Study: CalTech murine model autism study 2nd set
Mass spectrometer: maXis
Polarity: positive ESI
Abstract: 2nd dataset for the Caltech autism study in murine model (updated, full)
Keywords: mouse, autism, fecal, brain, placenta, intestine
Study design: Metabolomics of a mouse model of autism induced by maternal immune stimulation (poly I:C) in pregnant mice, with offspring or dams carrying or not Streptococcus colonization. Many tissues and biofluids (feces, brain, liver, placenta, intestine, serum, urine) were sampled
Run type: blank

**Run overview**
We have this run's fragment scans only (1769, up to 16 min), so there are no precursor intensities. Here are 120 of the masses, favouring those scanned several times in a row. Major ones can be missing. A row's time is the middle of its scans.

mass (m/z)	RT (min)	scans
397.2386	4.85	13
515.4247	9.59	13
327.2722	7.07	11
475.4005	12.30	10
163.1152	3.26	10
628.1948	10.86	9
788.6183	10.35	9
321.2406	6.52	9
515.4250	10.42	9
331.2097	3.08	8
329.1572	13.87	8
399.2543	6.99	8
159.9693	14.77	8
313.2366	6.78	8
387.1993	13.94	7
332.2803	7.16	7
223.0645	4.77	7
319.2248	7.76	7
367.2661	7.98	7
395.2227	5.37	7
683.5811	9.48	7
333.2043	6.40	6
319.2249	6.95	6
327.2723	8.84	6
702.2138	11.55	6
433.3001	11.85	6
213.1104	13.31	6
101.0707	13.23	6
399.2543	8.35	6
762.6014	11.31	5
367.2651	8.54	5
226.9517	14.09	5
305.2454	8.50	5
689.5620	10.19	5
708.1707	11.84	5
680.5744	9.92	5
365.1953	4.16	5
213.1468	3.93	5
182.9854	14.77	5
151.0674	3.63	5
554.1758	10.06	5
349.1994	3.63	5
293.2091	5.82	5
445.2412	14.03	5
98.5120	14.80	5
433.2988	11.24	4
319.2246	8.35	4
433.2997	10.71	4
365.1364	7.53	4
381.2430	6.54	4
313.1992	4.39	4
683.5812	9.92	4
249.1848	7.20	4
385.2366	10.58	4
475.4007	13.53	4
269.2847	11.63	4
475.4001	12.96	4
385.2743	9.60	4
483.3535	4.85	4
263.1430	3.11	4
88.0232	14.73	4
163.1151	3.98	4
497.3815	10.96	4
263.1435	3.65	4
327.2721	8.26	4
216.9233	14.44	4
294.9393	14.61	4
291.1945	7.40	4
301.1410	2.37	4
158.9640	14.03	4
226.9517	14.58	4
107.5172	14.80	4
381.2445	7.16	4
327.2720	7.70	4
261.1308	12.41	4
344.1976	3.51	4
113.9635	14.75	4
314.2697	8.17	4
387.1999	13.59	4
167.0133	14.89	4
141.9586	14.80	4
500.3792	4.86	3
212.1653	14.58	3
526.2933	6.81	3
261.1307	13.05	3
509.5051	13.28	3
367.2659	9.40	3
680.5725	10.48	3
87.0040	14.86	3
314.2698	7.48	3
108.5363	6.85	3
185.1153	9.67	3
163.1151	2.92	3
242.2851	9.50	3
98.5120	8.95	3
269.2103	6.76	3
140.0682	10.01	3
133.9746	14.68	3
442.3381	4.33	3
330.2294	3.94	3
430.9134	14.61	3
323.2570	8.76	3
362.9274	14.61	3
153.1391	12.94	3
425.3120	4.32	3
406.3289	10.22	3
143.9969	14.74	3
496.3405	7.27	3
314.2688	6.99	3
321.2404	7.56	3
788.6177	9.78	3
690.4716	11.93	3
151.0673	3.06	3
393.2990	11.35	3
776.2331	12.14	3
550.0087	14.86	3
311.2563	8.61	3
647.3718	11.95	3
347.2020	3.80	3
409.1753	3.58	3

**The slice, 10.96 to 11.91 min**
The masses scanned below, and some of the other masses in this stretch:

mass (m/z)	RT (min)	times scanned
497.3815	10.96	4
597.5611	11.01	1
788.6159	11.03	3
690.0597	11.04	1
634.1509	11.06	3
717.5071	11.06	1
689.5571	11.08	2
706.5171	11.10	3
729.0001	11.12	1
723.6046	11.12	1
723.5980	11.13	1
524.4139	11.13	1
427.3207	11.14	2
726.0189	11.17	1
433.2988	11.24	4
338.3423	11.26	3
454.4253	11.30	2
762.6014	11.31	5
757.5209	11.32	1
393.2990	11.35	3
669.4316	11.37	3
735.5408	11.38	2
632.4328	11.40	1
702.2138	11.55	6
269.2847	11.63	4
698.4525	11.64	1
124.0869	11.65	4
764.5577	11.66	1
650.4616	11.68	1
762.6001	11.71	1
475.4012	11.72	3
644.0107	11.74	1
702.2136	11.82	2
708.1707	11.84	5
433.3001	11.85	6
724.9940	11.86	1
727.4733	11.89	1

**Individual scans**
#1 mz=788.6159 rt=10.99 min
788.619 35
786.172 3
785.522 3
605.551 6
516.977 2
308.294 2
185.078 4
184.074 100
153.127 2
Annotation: phosphatidylcholine; PC 36:1; C44H86NO8P; [M+H]+. Only the total of carbons and double bonds is known.
Assigned peaks: 788.619 precursor; 605.551 C39H73O4+ loss of C5H14NO4P; 184.074 C5H15NO4P+

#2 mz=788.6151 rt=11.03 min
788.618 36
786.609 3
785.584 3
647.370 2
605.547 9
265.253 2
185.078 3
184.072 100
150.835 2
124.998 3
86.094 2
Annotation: Level 3: PC 36:1 | C44H86NO8P | [M+H]+. Only the total of carbons and double bonds is known.
Assigned peaks: 788.618 precursor; 184.072 C5H15NO4P+

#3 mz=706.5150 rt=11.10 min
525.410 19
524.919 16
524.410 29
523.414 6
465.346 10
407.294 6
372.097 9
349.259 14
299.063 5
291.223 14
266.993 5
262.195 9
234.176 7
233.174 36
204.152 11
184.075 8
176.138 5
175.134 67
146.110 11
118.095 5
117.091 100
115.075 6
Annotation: Formula candidates: C41H73NO6P+ 0.22. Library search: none.

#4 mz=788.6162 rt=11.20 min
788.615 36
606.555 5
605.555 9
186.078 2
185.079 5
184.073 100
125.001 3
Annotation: Level 3: PC 36:1 | C44H86NO8P | [M+H]+. Sum composition; the individual chains are not resolved.
Assigned peaks: 788.615 precursor; 606.555 C35H77NO4P+ loss of C9H10O4; 184.073 C5H15NO4P+

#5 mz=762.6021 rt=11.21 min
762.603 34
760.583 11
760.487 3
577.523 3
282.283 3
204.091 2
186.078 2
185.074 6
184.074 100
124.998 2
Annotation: Level 3: PC 34:0 | C42H84NO8P | [M+H]+.
Assigned peaks: 762.603 precursor; 184.074 C5H15NO4P+

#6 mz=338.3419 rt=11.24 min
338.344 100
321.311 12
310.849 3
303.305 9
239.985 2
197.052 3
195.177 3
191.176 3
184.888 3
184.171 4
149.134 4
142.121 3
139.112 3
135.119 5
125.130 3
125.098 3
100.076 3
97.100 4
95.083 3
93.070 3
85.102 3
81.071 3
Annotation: The ion is C22H44NO+.

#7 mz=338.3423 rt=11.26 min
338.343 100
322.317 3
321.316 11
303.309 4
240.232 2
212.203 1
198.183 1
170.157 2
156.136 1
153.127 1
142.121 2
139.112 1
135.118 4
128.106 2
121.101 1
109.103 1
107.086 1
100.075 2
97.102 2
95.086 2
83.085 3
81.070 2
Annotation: Likely formula C22H43NO ([M+H]+, ion C22H44NO+).
Assigned peaks: 338.343 precursor; 321.316 C22H41O+ loss of NH3; 240.232 C15H30NO+ loss of C7H14; 212.203 C13H26NO+ loss of C9H18; 153.127 C10H17O+ loss of C12H27N; 139.112 C9H15O+ loss of C13H29N; 135.118 C10H15+; 128.106 C7H14NO+; 121.101 C9H13+; 107.086 C8H11+; 100.075 C5H10NO+; 97.102 C7H13+; 95.086 C7H11+; 83.085 C6H11+; 81.070 C6H9+

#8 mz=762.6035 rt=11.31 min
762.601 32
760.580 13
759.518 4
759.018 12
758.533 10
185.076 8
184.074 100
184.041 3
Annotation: Lipid: PC 34:0 (C42H84NO8P, [M+H]+). Sum composition; the individual chains are not resolved.
Assigned peaks: 762.601 precursor; 184.074 C5H15NO4P+

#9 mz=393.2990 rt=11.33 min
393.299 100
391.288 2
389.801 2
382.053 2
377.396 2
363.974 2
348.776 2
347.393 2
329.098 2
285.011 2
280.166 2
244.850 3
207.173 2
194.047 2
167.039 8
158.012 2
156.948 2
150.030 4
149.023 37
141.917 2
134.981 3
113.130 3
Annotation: Best ion formula, uncertain: C24H41O4+. A better scan would help confirm this.
Assigned peaks: 393.299 precursor; 207.173 C14H23O+ loss of C10H18O3; 149.023 C8H5O3+

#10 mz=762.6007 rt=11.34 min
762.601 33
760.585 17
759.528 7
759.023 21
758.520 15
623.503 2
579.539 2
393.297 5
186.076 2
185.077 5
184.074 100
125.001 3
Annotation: [M+H]+ of PC 34:0, C42H84NO8P (rule-based lipid annotation).
Assigned peaks: 762.601 precursor; 184.074 C5H15NO4P+

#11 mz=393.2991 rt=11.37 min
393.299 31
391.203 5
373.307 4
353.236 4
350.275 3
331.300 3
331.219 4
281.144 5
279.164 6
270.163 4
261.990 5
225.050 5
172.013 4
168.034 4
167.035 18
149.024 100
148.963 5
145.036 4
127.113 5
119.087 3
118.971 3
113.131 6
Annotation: Best ion formula, uncertain: C24H41O4+.
Assigned peaks: 393.299 precursor; 167.035 C8H7O4+; 149.024 C8H5O3+; 127.113 C8H15O+

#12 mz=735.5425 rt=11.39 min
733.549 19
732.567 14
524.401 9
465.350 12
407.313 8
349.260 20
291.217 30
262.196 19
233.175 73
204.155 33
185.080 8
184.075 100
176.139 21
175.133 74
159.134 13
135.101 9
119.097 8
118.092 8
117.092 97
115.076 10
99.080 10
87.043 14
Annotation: A weak lead: SM 37:5;O3, C42H77N2O7P, [M+H-H2O]+.
Assigned peaks: 465.350 C28H50O3P+; 184.075 C12H10NO+; 175.133 C9H19O3+; 135.101 C6H15O3+; 117.092 C6H13O2+; 115.076 C6H11O2+; 99.080 C6H11O+; 87.043 C4H7O2+

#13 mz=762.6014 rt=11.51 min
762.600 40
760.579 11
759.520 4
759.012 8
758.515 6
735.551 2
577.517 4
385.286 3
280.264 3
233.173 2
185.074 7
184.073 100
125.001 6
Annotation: phosphatidylcholine; PC 34:0; C42H84NO8P; [M+H]+.
Assigned peaks: 762.600 precursor; 184.073 C5H15NO4P+; 125.001 C2H6O4P+

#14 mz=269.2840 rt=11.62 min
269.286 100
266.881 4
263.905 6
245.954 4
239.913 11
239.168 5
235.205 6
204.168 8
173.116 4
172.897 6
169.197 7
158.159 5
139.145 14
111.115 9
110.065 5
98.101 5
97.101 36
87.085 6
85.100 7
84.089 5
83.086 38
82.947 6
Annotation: The ion is C18H37O+.

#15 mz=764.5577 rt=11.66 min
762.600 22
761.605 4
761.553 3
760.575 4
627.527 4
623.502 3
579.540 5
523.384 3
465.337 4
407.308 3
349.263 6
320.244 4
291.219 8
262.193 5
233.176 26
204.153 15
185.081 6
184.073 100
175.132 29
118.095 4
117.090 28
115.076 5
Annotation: ether phosphatidylcholine; PC O-36:6; C44H78NO7P; [M+H]+.
Assigned peaks: 233.176 C12H25O4+; 185.081 C9H13O4+; 184.073 C5H15NO4P+; 175.132 C9H19O3+; 115.076 C6H11O2+

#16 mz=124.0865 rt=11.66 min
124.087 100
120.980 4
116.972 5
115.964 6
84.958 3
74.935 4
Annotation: Best ion formula, uncertain: C6H10N3+. A better scan would help confirm this.

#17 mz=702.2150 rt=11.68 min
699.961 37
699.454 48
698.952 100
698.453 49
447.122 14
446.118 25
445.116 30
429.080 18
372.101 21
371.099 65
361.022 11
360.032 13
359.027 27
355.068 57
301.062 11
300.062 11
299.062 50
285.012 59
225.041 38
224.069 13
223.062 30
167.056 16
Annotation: Reads as siloxane background ion. A better scan would help confirm this.

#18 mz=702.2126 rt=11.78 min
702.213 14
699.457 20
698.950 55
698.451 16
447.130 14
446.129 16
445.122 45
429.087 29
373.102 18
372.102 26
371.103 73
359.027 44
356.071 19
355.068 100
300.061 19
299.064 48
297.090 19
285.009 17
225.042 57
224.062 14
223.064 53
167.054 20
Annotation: Reads as siloxane background ion.

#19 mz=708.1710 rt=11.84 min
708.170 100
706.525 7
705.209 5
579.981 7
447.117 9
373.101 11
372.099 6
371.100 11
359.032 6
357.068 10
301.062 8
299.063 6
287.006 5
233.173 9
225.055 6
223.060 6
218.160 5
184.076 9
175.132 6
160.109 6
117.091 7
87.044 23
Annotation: Fragments with one fitting formula: 87.044 C4H7O2+. Formula: undetermined. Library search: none.

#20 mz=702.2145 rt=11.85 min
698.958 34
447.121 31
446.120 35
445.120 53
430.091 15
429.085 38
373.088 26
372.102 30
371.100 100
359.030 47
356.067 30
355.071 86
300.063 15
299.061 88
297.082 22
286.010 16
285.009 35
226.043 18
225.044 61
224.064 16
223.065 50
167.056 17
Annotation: Reads as siloxane background ion.

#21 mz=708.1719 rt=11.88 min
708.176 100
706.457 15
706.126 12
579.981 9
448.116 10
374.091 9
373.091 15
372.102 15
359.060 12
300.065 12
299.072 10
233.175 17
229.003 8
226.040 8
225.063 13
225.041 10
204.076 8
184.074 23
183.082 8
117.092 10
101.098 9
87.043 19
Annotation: Fragments with one fitting formula: 117.092 C6H13O2+, 87.043 C4H7O2+. Formula: undetermined. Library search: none.

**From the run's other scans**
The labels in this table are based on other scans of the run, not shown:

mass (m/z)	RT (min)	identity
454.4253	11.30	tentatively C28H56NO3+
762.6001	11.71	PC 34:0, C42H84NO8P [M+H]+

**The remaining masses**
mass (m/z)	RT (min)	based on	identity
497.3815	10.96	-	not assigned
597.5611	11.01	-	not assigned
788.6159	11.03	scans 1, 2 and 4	PC 36:1, C44H86NO8P [M+H]+
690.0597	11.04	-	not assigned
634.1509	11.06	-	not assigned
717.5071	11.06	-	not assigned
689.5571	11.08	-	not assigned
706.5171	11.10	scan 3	not assigned
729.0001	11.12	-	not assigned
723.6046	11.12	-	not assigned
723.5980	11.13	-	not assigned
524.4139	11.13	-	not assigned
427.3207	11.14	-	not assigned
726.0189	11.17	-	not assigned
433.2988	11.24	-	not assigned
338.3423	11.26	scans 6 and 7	probably C22H43NO [M+H]+
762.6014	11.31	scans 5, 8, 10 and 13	PC 34:0, C42H84NO8P [M+H]+
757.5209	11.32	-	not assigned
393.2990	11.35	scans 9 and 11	tentatively C24H41O4+
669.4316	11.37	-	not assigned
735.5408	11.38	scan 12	tentatively SM 37:5;O3, C42H77N2O7P [M+H-H2O]+
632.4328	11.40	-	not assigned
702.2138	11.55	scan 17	probably a siloxane background ion
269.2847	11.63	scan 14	probably C18H37O+
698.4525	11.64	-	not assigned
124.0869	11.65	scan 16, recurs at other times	tentatively C6H10N3+ (perhaps background, or a peak's tail)
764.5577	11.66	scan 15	PC O-36:6, C44H78NO7P [M+H]+
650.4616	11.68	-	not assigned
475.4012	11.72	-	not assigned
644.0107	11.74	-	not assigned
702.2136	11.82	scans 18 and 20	probably a siloxane background ion
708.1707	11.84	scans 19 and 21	not assigned
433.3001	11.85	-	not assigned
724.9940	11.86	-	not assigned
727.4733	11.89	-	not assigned